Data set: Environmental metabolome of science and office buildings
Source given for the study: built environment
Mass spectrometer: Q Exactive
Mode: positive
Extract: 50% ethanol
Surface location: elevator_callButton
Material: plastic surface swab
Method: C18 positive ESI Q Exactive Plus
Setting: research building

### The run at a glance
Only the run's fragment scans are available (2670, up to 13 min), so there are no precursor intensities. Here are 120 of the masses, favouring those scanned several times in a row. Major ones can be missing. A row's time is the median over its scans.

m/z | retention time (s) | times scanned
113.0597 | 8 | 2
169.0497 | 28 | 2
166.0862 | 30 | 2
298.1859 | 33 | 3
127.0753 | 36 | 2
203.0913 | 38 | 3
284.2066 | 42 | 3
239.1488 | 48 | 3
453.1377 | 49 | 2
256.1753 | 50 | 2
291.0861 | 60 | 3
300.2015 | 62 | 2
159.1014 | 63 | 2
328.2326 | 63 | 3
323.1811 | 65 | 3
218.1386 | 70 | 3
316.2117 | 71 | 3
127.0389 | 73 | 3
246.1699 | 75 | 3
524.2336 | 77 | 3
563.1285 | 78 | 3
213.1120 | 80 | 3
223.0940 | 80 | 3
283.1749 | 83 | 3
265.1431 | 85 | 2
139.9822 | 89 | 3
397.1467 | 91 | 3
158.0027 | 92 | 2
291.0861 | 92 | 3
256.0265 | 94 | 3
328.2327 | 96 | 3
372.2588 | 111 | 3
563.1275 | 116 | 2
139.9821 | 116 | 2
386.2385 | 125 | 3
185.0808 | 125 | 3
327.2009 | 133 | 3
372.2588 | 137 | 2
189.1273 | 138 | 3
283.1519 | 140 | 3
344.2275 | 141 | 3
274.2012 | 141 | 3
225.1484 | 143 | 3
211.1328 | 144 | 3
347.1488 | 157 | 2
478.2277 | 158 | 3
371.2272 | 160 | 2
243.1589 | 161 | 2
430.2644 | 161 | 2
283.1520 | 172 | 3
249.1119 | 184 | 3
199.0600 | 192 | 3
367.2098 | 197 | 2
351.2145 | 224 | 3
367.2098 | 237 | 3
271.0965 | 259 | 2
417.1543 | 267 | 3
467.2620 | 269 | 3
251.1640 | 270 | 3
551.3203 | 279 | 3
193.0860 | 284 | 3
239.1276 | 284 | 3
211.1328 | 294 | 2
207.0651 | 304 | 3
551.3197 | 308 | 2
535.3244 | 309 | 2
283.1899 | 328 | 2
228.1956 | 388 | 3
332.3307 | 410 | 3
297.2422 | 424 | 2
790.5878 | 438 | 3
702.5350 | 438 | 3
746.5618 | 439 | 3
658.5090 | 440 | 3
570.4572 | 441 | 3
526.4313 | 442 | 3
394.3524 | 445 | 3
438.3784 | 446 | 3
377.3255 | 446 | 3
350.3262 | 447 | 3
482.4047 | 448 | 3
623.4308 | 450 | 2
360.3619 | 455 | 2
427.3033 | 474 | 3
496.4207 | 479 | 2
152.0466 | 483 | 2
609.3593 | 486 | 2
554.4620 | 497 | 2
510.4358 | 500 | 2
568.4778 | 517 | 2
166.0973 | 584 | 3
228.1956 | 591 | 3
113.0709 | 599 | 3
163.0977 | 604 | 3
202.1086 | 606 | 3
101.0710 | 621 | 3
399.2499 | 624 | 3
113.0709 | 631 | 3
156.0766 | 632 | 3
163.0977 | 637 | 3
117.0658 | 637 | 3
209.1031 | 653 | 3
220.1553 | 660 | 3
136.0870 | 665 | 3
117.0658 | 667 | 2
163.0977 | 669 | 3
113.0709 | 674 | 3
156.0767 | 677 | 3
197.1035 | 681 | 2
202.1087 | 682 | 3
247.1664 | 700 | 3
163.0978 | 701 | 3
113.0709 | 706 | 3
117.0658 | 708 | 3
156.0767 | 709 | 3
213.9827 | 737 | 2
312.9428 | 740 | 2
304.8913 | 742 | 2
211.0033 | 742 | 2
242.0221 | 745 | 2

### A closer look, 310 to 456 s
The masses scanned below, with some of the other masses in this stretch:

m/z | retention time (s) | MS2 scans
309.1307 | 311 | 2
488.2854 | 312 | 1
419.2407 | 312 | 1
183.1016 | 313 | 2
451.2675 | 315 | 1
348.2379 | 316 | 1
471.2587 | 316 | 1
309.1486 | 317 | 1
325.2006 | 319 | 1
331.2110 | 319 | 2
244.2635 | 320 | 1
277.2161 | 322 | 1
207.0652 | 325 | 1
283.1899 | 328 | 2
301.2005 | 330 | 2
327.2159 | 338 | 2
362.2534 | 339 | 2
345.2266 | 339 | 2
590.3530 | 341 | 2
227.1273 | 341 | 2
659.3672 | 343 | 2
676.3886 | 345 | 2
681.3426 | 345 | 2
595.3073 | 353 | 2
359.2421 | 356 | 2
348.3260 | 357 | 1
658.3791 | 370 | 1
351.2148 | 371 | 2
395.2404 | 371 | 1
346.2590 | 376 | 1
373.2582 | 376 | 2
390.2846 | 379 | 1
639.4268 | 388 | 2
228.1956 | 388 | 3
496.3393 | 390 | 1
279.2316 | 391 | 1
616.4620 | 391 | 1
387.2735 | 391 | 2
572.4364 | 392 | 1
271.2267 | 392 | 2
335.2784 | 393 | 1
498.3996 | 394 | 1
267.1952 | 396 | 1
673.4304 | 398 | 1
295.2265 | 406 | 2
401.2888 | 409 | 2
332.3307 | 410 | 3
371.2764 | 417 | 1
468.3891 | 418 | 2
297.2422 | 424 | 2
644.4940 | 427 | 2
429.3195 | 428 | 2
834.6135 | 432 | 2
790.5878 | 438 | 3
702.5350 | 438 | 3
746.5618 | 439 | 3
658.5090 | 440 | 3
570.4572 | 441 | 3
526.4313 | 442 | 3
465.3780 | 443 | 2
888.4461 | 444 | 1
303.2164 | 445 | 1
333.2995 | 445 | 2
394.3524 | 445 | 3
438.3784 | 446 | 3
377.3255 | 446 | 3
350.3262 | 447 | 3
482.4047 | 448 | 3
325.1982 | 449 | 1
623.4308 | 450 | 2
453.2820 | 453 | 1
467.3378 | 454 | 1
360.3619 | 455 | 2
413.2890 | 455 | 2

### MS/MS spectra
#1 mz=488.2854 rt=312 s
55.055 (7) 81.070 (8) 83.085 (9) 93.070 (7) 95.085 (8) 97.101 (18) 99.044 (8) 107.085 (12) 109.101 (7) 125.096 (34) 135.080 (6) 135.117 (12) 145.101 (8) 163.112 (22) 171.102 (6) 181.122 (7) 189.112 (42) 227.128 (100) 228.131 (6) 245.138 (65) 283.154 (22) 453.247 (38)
Formula candidates: C24H42NO9+, score 0.87. The first would be C24H38O9 as [M+NH4]+. Under C24H42NO9+: peaks explained: 453.247 C24H37O8+, 283.154 C15H23O5+, 245.138 C12H21O5+, 227.128 C12H19O4+, 189.112 C9H17O4+, 181.122 C11H17O2+, 171.102 C9H15O3+, 163.112 C11H15O+, 145.101 C11H13+, 135.117 C10H15+, 135.080 C9H11O+, 125.096 C8H13O+, 109.101 C8H13+, 107.085 C8H11+, 99.044 C5H7O2+, 97.101 C7H13+, 95.085 C7H11+, 93.070 C7H9+, 83.085 C6H11+, 81.070 C6H9+, 55.055 C4H7+. Neutral losses: H2O + NH3 to 453.247.

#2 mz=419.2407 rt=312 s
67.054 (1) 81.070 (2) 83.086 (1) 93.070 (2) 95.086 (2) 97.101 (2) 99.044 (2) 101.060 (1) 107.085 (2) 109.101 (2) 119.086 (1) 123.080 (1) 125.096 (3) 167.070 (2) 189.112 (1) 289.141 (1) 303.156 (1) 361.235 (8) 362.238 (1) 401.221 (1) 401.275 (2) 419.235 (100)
Fragments with one fitting formula: 167.070 C9H11O3+, 125.096 C8H13O+, 123.080 C8H11O+, 119.086 C9H11+, 109.101 C8H13+, 107.085 C8H11+, 101.060 C5H9O2+, 99.044 C5H7O2+, 97.101 C7H13+, 95.086 C7H11+, 93.070 C7H9+, 83.086 C6H11+, 81.070 C6H9+, 67.054 C5H7+.

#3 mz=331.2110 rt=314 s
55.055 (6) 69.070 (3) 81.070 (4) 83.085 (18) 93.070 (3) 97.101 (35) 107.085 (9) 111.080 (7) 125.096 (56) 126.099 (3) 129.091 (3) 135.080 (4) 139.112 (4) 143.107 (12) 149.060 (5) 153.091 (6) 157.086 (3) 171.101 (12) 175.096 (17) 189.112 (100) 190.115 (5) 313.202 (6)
C17H31O6+; most likely C17H30O6 as [M+H]+. No structure assigned.
Peak assignments: 189.112 = C9H17O4+; 175.096 = C8H15O4+; 171.101 = C9H15O3+; 153.091 = C9H13O2+; 149.060 = C9H9O2+; 143.107 = C8H15O2+; 139.112 = C9H15O+; 125.096 = C8H13O+; 111.080 = C7H11O+; 107.085 = C8H11+; 97.101 = C7H13+; 83.085 = C6H11+; 81.070 = C6H9+; 55.055 = C4H7+
Candidates for C17H30O6 [M+H]+, with the chance of each: O=C(O)CCCCCCCOC(=O)CCCCCCCC(=O)O (in silico): 0.10; none of these: 0.90

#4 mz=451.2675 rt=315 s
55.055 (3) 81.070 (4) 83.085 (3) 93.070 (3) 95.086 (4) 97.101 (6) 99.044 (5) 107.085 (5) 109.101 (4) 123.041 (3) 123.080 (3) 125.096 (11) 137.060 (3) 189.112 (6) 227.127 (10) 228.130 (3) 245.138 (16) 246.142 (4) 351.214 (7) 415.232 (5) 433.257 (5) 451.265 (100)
Best ion formula, uncertain: C23H40NaO7+.
Peak assignments: 451.265 = C23H40NaO7+ precursor; 433.257 = C23H38NaO6+ loss of H2O; 351.214 = C18H32NaO5+; 245.138 = C12H21O5+; 227.127 = C12H19O4+; 189.112 = C9H17O4+; 137.060 = C8H9O2+; 125.096 = C8H13O+; 123.080 = C8H11O+; 123.041 = C5H8NaO2+; 109.101 = C8H13+; 107.085 = C8H11+; 99.044 = C5H7O2+; 97.101 = C7H13+; 95.086 = C7H11+; 93.070 = C7H9+; 83.085 = C6H11+; 81.070 = C6H9+; 55.055 = C4H7+

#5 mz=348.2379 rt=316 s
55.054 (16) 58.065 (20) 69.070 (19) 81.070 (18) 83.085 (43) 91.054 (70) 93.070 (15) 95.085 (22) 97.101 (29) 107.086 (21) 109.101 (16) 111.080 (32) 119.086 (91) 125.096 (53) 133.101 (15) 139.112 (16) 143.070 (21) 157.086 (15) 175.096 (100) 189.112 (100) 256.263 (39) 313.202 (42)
Composition C17H34NO6+; not identified further.
Peak assignments: 189.112 = C9H17O4+; 175.096 = C8H15O4+; 157.086 = C8H13O3+; 143.070 = C7H11O3+; 139.112 = C9H15O+; 133.101 = C10H13+; 125.096 = C8H13O+; 119.086 = C9H11+; 111.080 = C7H11O+; 109.101 = C8H13+; 107.086 = C8H11+; 97.101 = C7H13+; 95.085 = C7H11+; 93.070 = C7H9+; 91.054 = C7H7+; 83.085 = C6H11+; 81.070 = C6H9+; 69.070 = C5H9+; 55.054 = C4H7+

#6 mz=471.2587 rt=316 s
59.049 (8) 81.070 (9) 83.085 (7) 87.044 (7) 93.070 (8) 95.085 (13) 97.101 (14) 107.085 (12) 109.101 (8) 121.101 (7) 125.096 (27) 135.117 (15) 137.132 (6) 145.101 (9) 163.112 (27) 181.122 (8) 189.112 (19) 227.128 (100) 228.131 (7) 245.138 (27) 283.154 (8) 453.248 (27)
Best ion formula, uncertain: C24H39O9+.
Peak assignments: 453.248 = C24H37O8+ loss of H2O; 283.154 = C15H23O5+; 245.138 = C12H21O5+; 227.128 = C12H19O4+; 189.112 = C9H17O4+; 181.122 = C11H17O2+; 163.112 = C11H15O+; 145.101 = C11H13+; 137.132 = C10H17+; 135.117 = C10H15+; 125.096 = C8H13O+; 121.101 = C9H13+; 109.101 = C8H13+; 107.085 = C8H11+; 97.101 = C7H13+; 95.085 = C7H11+; 93.070 = C7H9+; 87.044 = C4H7O2+; 83.085 = C6H11+; 81.070 = C6H9+; 59.049 = C3H7O+

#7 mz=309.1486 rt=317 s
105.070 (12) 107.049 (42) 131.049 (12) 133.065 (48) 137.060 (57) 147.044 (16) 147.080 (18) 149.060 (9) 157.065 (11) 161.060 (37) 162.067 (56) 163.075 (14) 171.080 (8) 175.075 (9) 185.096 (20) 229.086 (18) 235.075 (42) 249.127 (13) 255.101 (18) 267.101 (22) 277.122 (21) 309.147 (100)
Composition C20H21O3+; not identified further.
Peak assignments: 309.147 = C20H21O3+ precursor; 277.122 = C19H17O2+ loss of CH4O; 267.101 = C17H15O3+ loss of C3H6; 255.101 = C16H15O3+ loss of C4H6; 249.127 = C18H17O+ loss of C2H4O2; 235.075 = C16H11O2+ loss of C4H10O; 229.086 = C14H13O3+ loss of C6H8; 185.096 = C13H13O+; 175.075 = C11H11O2+; 171.080 = C12H11O+; 163.075 = C10H11O2+; 162.067 = C10H10O2+•; 161.060 = C10H9O2+; 157.065 = C11H9O+; 149.060 = C9H9O2+; 147.080 = C10H11O+; 147.044 = C9H7O2+; 137.060 = C8H9O2+; 133.065 = C9H9O+; 131.049 = C9H7O+; 107.049 = C7H7O+; 105.070 = C8H9+

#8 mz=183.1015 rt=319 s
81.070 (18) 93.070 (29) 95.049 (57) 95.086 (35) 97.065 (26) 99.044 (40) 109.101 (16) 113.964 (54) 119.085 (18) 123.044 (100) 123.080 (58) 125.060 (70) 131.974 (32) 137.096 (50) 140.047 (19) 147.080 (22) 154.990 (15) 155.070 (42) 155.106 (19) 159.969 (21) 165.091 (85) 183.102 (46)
Composition C10H15O3+; not identified further.
Peak assignments: 183.102 = C10H15O3+ precursor; 165.091 = C10H13O2+ loss of H2O; 155.106 = C9H15O2+ loss of CO; 155.070 = C8H11O3+ loss of C2H4; 147.080 = C10H11O+ loss of 2 H2O; 140.047 = C7H8O3+•; 137.096 = C9H13O+ loss of CH2O2; 125.060 = C7H9O2+ loss of C3H6O; 123.080 = C8H11O+ loss of C2H4O2; 123.044 = C7H7O2+ loss of C3H8O; 119.085 = C9H11+ loss of CH2O2 + H2O; 109.101 = C8H13+ loss of C2H2O3; 99.044 = C5H7O2+ loss of C5H8O; 97.065 = C6H9O+ loss of C4H6O2; 95.086 = C7H11+ loss of C3H4O3; 95.049 = C6H7O+ loss of C4H8O2; 93.070 = C7H9+ loss of C3H6O3; 81.070 = C6H9+

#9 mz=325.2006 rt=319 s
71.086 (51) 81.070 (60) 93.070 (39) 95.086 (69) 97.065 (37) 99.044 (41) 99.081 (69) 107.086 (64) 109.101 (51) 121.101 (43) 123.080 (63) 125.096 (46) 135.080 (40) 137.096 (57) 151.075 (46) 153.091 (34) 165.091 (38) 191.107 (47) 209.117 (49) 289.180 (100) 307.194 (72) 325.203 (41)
Composition C18H29O5+; not identified further.
Peak assignments: 325.203 = C18H29O5+ precursor; 289.180 = C18H25O3+ loss of 2 H2O; 209.117 = C12H17O3+; 191.107 = C12H15O2+; 165.091 = C10H13O2+; 153.091 = C9H13O2+; 151.075 = C9H11O2+; 137.096 = C9H13O+; 135.080 = C9H11O+; 125.096 = C8H13O+; 123.080 = C8H11O+; 121.101 = C9H13+; 109.101 = C8H13+; 107.086 = C8H11+; 99.081 = C6H11O+; 99.044 = C5H7O2+; 97.065 = C6H9O+; 95.086 = C7H11+; 93.070 = C7H9+; 81.070 = C6H9+; 71.086 = C5H11+

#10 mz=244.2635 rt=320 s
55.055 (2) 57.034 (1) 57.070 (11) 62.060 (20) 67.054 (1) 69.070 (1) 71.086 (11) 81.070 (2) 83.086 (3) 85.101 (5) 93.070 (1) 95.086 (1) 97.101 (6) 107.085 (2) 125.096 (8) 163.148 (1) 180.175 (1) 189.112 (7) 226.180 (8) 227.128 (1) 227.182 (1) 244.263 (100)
C15H34NO+; most likely C15H33NO as [M+H]+. No structure assigned.
Peak assignments: 244.263 = C15H34NO+ precursor; 97.101 = C7H13+; 95.086 = C7H11+; 85.101 = C6H13+; 83.086 = C6H11+; 81.070 = C6H9+; 71.086 = C5H11+; 69.070 = C5H9+; 67.054 = C5H7+; 62.060 = C2H8NO+; 57.070 = C4H9+; 57.034 = C3H5O+; 55.055 = C4H7+
Candidates for C15H33NO [M+H]+, with the chance of each: 2-(tridecan-2-ylamino)ethanol, CCCCCCCCCCCC(C)NCCO: 0.23; none of these: 0.77

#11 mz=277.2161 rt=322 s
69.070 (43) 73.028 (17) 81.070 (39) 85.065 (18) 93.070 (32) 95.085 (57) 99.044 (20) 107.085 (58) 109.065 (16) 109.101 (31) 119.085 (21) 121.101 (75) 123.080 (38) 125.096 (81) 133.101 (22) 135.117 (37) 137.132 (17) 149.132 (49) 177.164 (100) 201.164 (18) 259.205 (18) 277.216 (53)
Composition C18H29O2+; not identified further.
Peak assignments: 277.216 = C18H29O2+ precursor; 259.205 = C18H27O+ loss of H2O; 201.164 = C15H21+ loss of C3H8O2; 177.164 = C13H21+; 149.132 = C11H17+; 137.132 = C10H17+; 135.117 = C10H15+; 133.101 = C10H13+; 125.096 = C8H13O+; 123.080 = C8H11O+; 121.101 = C9H13+; 119.085 = C9H11+; 109.101 = C8H13+; 109.065 = C7H9O+; 107.085 = C8H11+; 99.044 = C5H7O2+; 95.085 = C7H11+; 93.070 = C7H9+; 85.065 = C5H9O+; 81.070 = C6H9+; 73.028 = C3H5O2+; 69.070 = C5H9+

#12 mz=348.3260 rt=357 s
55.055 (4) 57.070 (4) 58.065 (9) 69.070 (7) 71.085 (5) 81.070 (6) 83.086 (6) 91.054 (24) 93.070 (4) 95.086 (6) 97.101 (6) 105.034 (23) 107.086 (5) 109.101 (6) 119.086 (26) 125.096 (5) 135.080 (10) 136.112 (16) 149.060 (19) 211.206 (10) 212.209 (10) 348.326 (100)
Best ion formula, uncertain: C23H42NO+.
Peak assignments: 348.326 = C23H42NO+ precursor; 211.206 = C14H27O+; 136.112 = C9H14N+; 135.080 = C9H11O+; 125.096 = C8H13O+; 119.086 = C9H11+; 109.101 = C8H13+; 107.086 = C8H11+; 105.034 = C7H5O+; 97.101 = C7H13+; 95.086 = C7H11+; 93.070 = C7H9+; 91.054 = C7H7+; 83.086 = C6H11+; 81.070 = C6H9+; 71.085 = C5H11+; 69.070 = C5H9+; 58.065 = C3H8N+; 57.070 = C4H9+; 55.055 = C4H7+

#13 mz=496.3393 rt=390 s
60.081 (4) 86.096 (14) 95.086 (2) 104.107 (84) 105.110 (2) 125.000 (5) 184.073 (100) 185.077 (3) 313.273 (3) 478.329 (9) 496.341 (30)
LPC 16:0, C24H50NO7P, [M+H]+; lysophosphatidylcholine by its class-specific fragments. The spectrum gives chain length, not branching or attachment site.
Peak assignments: 496.341 = C24H51NO7P+ precursor; 478.329 = C24H49NO6P+ loss of H2O; 184.073 = C5H15NO4P+; 125.000 = C2H6O4P+; 104.107 = C5H14NO+; 86.096 = C5H12N+; 60.081 = C3H10N+

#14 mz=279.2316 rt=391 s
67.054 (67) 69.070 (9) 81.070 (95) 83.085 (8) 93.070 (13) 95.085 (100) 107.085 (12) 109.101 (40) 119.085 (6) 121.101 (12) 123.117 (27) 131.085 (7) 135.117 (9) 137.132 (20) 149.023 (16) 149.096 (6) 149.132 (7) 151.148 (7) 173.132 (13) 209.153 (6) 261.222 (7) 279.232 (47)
Composition C18H31O2+; not identified further.
Peak assignments: 279.232 = C18H31O2+ precursor; 261.222 = C18H29O+ loss of H2O; 209.153 = C13H21O2+ loss of C5H10; 151.148 = C11H19+; 149.132 = C11H17+; 149.096 = C10H13O+; 137.132 = C10H17+; 135.117 = C10H15+; 131.085 = C10H11+; 123.117 = C9H15+; 121.101 = C9H13+; 119.085 = C9H11+; 109.101 = C8H13+; 107.085 = C8H11+; 95.085 = C7H11+; 93.070 = C7H9+; 83.085 = C6H11+; 81.070 = C6H9+; 69.070 = C5H9+; 67.054 = C5H7+

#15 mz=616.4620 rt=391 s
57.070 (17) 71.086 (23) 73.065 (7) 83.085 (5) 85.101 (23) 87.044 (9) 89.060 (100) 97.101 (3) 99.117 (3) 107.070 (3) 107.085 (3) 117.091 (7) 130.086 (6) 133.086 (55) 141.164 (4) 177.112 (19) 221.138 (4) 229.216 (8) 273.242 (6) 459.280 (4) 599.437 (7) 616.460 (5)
Composition C30H66NO11+; not identified further.
Peak assignments: 616.460 = C30H66NO11+ precursor; 599.437 = C30H63O11+ loss of NH3; 273.242 = C16H33O3+; 229.216 = C14H29O2+; 177.112 = C8H17O4+; 133.086 = C6H13O3+; 117.091 = C6H13O2+; 89.060 = C4H9O2+; 87.044 = C4H7O2+; 85.101 = C6H13+; 83.085 = C6H11+; 73.065 = C4H9O+; 71.086 = C5H11+; 57.070 = C4H9+

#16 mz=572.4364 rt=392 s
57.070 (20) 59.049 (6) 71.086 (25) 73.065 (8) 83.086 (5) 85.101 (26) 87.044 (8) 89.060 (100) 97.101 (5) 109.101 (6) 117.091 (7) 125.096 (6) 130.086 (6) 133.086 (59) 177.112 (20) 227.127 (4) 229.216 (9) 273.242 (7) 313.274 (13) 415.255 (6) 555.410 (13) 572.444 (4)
Composition C28H62NO10+; not identified further.
Peak assignments: 555.410 = C28H59O10+ loss of NH3; 415.255 = C18H39O10+; 313.274 = C19H37O3+; 273.242 = C16H33O3+; 229.216 = C14H29O2+; 227.127 = C12H19O4+; 177.112 = C8H17O4+; 133.086 = C6H13O3+; 125.096 = C8H13O+; 117.091 = C6H13O2+; 109.101 = C8H13+; 97.101 = C7H13+; 89.060 = C4H9O2+; 87.044 = C4H7O2+; 85.101 = C6H13+; 83.086 = C6H11+; 73.065 = C4H9O+; 71.086 = C5H11+; 59.049 = C3H7O+; 57.070 = C4H9+

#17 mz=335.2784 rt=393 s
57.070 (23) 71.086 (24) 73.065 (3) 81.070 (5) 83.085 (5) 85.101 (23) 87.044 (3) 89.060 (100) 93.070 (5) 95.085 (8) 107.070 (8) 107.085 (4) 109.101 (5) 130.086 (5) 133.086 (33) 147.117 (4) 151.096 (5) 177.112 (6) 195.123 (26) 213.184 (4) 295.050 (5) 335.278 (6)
C18H39O5+; most likely C18H38O5 as [M+H]+. No structure assigned.
Peak assignments: 335.278 = C18H39O5+ precursor; 195.123 = C8H19O5+; 151.096 = C6H15O4+; 109.101 = C8H13+; 107.085 = C8H11+; 107.070 = C4H11O3+; 95.085 = C7H11+; 93.070 = C7H9+; 85.101 = C6H13+; 83.085 = C6H11+; 81.070 = C6H9+; 71.086 = C5H11+; 57.070 = C4H9+

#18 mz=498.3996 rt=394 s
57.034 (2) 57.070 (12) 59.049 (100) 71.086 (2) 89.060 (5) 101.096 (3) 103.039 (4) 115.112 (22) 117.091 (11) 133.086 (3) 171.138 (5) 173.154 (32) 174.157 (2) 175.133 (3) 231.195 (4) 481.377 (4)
C25H56NO8+; most likely C25H52O8 as [M+NH4]+. No structure assigned.
Peak assignments: 173.154 = C10H21O2+; 171.138 = C10H19O2+; 117.091 = C6H13O2+; 115.112 = C7H15O+; 103.039 = C4H7O3+; 89.060 = C4H9O2+; 59.049 = C3H7O+; 57.070 = C4H9+
Candidates for C25H52O8 [M+NH4]+, with the chance of each: CCCCOCC(C)OCC(C)OCC(C)OCC(C)OCC(C)OCC(C)OCC(C)O: 0.36; CCCCOC(C)COC(C)COC(C)COC(C)COC(C)COC(C)COC(C)CO: 0.07; CCC(C)OCC(C)OCC(C)OCC(C)OCC(C)OCC(C)OCC(C)OCC(C)O: 0.05; CC(C)COC(C)COC(C)COC(C)COC(C)COC(C)COC(C)COC(C)CO: 0.04; none of these: 0.48

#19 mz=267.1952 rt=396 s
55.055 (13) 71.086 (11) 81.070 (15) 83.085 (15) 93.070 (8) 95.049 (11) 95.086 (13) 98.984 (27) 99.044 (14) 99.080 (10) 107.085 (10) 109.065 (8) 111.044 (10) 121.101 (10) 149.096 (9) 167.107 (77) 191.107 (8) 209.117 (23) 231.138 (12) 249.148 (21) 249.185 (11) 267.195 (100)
Composition C16H27O3+; not identified further.
Peak assignments: 267.195 = C16H27O3+ precursor; 249.185 = C16H25O2+ loss of H2O; 209.117 = C12H17O3+ loss of C4H10; 167.107 = C10H15O2+; 149.096 = C10H13O+; 121.101 = C9H13+; 111.044 = C6H7O2+; 109.065 = C7H9O+; 107.085 = C8H11+; 99.080 = C6H11O+; 99.044 = C5H7O2+; 95.086 = C7H11+; 95.049 = C6H7O+; 93.070 = C7H9+; 83.085 = C6H11+; 81.070 = C6H9+; 71.086 = C5H11+; 55.055 = C4H7+

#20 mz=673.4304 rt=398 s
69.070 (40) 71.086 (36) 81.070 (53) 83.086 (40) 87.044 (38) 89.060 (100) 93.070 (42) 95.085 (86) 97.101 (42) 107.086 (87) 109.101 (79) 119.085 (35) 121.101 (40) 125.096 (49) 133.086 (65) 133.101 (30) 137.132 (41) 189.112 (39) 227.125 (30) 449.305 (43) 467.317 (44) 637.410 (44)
Best formula C39H60O9 as [M+H]+; not identified further.
Peak assignments: 637.410 = C39H57O7+ loss of 2 H2O; 467.317 = C30H43O4+; 449.305 = C30H41O3+; 189.112 = C9H17O4+; 137.132 = C10H17+; 133.101 = C10H13+; 125.096 = C8H13O+; 121.101 = C9H13+; 119.085 = C9H11+; 109.101 = C8H13+; 107.086 = C8H11+; 97.101 = C7H13+; 95.085 = C7H11+; 93.070 = C7H9+; 87.044 = C4H7O2+; 83.086 = C6H11+; 81.070 = C6H9+; 71.086 = C5H11+; 69.070 = C5H9+

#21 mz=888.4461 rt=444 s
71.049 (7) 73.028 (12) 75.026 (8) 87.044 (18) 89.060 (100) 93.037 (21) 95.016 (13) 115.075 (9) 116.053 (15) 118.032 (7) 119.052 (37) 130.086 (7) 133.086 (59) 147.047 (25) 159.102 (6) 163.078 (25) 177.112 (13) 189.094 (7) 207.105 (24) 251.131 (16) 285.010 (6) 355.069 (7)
Fragments with one fitting formula: 159.102 C8H15O3+, 133.086 C6H13O3+, 130.086 C6H12NO2+, 115.075 C6H11O2+, 89.060 C4H9O2+, 87.044 C4H7O2+, 73.028 C3H5O2+, 71.049 C4H7O+. Commonly read as 133.086 (polyethylene glycol unit), 89.060 (polyethylene glycol unit), though other structures fit.

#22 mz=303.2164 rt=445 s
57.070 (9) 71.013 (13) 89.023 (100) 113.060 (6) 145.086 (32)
[M+H]+ of C16H30O5; best candidate, uncertain: dibutyl 2-butoxybutanedioate, CCCCOC(=O)CC(OCCCC)C(=O)OCCCC.
Peak assignments: 145.086 = C7H13O3+; 113.060 = C6H9O2+; 89.023 = C3H5O3+; 71.013 = C3H3O2+; 57.070 = C4H9+
Candidates for C16H30O5 [M+H]+, with the chance of each: dibutyl 2-butoxybutanedioate, CCCCOC(=O)CC(OCCCC)C(=O)OCCCC: 0.60; bis(2-methylpropyl) 2-(2-methylpropoxy)butanedioate, CC(C)COC(=O)CC(OCC(C)C)C(=O)OCC(C)C: 0.09; none of these: 0.31

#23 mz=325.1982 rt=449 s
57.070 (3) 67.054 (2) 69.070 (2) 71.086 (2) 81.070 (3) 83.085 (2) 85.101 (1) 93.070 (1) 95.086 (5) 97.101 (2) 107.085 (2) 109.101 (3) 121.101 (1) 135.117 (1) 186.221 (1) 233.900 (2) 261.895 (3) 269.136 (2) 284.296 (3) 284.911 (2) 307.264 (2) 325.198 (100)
Comes out with scan 22, and the two masses fit one molecule, C16H30O5, as [M+H]+ there and [M+Na]+ here. So this ion is probably C16H30NaO5+.
Peak assignments: 325.198 = C16H30NaO5+ precursor; 269.136 = C12H22NaO5+ loss of C4H8; 135.117 = C10H15+; 121.101 = C9H13+; 109.101 = C8H13+; 107.085 = C8H11+; 97.101 = C7H13+; 95.086 = C7H11+; 93.070 = C7H9+; 85.101 = C6H13+; 83.085 = C6H11+; 81.070 = C6H9+; 71.086 = C5H11+; 69.070 = C5H9+; 67.054 = C5H7+; 57.070 = C4H9+

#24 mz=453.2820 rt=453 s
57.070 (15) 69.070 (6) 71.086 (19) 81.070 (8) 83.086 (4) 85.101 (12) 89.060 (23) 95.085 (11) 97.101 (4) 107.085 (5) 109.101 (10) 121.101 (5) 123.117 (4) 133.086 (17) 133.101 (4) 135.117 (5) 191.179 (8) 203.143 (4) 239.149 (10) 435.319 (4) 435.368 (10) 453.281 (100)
C23H42NaO7+; most likely C23H42O7 as [M+Na]+. No structure assigned.
Peak assignments: 453.281 = C23H42NaO7+ precursor; 239.149 = C10H23O6+; 203.143 = C14H19O+; 191.179 = C14H23+; 135.117 = C10H15+; 133.101 = C10H13+; 133.086 = C6H13O3+; 123.117 = C9H15+; 121.101 = C9H13+; 109.101 = C8H13+; 107.085 = C8H11+; 97.101 = C7H13+; 95.085 = C7H11+; 89.060 = C4H9O2+; 85.101 = C6H13+; 83.086 = C6H11+; 81.070 = C6H9+; 71.086 = C5H11+; 69.070 = C5H9+; 57.070 = C4H9+

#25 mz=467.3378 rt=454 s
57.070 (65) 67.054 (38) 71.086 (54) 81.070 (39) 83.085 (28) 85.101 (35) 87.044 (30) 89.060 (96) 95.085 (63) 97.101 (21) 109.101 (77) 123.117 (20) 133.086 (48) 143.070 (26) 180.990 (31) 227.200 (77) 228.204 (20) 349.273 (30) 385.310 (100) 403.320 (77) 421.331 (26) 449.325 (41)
Best ion formula, uncertain: C27H47O6+. A better scan would help confirm this.
Peak assignments: 449.325 = C27H45O5+ loss of H2O; 421.331 = C26H45O4+ loss of CH2O2; 403.320 = C26H43O3+ loss of CH2O2 + H2O; 385.310 = C26H41O2+; 349.273 = C22H37O3+; 227.200 = C14H27O2+; 143.070 = C7H11O3+; 123.117 = C9H15+; 109.101 = C8H13+; 97.101 = C7H13+; 95.085 = C7H11+; 87.044 = C4H7O2+; 85.101 = C6H13+; 83.085 = C6H11+; 81.070 = C6H9+; 71.086 = C5H11+; 67.054 = C5H7+; 57.070 = C4H9+

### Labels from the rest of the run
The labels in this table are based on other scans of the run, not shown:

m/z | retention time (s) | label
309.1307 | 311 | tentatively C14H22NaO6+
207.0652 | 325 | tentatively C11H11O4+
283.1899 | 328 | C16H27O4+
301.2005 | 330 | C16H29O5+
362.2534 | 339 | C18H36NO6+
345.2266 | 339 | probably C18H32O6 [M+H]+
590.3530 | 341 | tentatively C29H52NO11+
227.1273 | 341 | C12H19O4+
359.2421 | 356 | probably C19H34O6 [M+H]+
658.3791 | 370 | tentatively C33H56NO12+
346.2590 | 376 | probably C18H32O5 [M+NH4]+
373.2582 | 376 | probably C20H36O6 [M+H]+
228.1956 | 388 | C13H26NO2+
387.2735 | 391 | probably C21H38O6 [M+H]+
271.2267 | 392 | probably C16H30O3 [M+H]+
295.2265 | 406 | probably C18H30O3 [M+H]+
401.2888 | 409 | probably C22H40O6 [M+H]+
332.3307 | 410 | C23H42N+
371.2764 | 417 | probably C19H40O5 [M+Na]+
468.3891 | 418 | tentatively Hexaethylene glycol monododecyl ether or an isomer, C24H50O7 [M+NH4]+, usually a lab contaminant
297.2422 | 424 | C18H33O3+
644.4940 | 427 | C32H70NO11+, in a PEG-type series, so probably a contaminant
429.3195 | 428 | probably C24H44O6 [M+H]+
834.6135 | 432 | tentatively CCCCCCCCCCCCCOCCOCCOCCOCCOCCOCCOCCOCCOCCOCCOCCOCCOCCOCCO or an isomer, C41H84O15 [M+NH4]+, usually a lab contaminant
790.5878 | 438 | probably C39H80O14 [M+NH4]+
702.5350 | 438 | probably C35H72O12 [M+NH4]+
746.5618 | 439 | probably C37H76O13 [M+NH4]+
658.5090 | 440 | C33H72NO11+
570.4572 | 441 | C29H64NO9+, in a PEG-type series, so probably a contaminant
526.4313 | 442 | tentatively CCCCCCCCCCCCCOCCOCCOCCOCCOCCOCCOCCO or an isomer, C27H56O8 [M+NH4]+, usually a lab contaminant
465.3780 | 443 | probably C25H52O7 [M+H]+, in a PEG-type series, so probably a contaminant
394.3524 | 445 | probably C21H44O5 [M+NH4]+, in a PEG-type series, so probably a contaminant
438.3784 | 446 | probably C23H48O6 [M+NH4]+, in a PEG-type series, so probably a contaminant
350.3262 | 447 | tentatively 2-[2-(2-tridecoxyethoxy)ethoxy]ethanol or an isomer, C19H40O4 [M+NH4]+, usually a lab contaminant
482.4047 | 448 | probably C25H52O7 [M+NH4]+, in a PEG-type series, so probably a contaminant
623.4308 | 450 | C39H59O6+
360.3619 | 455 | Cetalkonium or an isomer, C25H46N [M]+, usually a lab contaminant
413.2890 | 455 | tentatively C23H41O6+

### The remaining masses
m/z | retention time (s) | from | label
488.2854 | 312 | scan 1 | unassigned
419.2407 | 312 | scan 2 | unassigned
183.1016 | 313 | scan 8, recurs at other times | C10H15O3+ (perhaps background, or a peak's tail)
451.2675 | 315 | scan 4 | tentatively C23H40NaO7+
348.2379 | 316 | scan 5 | C17H34NO6+
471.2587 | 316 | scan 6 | tentatively C24H39O9+
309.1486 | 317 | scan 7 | C20H21O3+
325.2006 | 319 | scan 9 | C18H29O5+
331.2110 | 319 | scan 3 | probably C17H30O6 [M+H]+
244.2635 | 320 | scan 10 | probably C15H33NO [M+H]+
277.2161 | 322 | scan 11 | C18H29O2+
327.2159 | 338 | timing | probably [M+H-H2O]+ of the molecule that gives 345.2266 (C18H32O6)
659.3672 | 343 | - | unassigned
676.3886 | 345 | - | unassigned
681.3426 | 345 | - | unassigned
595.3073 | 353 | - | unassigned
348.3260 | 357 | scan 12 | tentatively C23H42NO+
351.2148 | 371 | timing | probably [M+Na]+ of the molecule that gives 346.2590 (C18H32O5)
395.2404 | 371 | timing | probably [M+Na]+ of the molecule that gives 373.2582 (C20H36O6)
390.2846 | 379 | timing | probably [M+NH4]+ of the molecule that gives 373.2582 (C20H36O6)
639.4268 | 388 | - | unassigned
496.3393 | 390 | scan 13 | LPC 16:0, C24H50NO7P [M+H]+
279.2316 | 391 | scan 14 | C18H31O2+
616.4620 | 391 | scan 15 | C30H66NO11+, in a PEG-type series, so probably a contaminant
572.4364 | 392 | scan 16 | C28H62NO10+, in a PEG-type series, so probably a contaminant
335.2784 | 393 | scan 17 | probably C18H38O5 [M+H]+
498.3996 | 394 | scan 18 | probably C25H52O8 [M+NH4]+, in a PEG-type series, so probably a contaminant
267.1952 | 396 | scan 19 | C16H27O3+
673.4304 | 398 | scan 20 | probably C39H60O9 [M+H]+
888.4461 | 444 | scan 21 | unassigned
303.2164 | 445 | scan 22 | tentatively dibutyl 2-butoxybutanedioate, C16H30O5 [M+H]+, usually a lab contaminant
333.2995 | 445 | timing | probably [M+H]+ of the molecule that gives 350.3262 (tentatively 2-[2-(2-tridecoxyethoxy)ethoxy]ethanol or an isomer), usually a lab contaminant
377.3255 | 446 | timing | probably [M+H]+ of the molecule that gives 394.3524 (C21H44O5), in a PEG-type series, so probably a contaminant
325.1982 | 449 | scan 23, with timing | probably [M+Na]+ of the molecule that gives 303.2164 (tentatively dibutyl 2-butoxybutanedioate), usually a lab contaminant
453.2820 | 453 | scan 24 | probably C23H42O7 [M+Na]+
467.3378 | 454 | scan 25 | tentatively C27H47O6+

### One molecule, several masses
- At 339 s, 2 masses probably come from one molecule, C18H32O6: 345.2266 [M+H]+ and 327.2159 [M+H-H2O]+.
- At 376 s, 2 masses probably come from one molecule, C18H32O5: 346.2590 [M+NH4]+ and 351.2148 [M+Na]+.
- At 376 s, 3 masses probably come from one molecule, C20H36O6: 373.2582 [M+H]+, 395.2404 [M+Na]+ and 390.2846 [M+NH4]+.
- At 445 s, 2 masses probably come from one molecule, tentatively dibutyl 2-butoxybutanedioate (C16H30O5), usually a lab contaminant: 303.2164 [M+H]+ and 325.1982 [M+Na]+.
- At 445 s, 2 masses probably come from one molecule, C21H44O5, in a PEG-type series, so probably a contaminant: 394.3524 [M+NH4]+ and 377.3255 [M+H]+.
- At 447 s, 2 masses probably come from one molecule, tentatively 2-[2-(2-tridecoxyethoxy)ethoxy]ethanol or an isomer (C19H40O4), usually a lab contaminant: 350.3262 [M+NH4]+ and 333.2995 [M+H]+.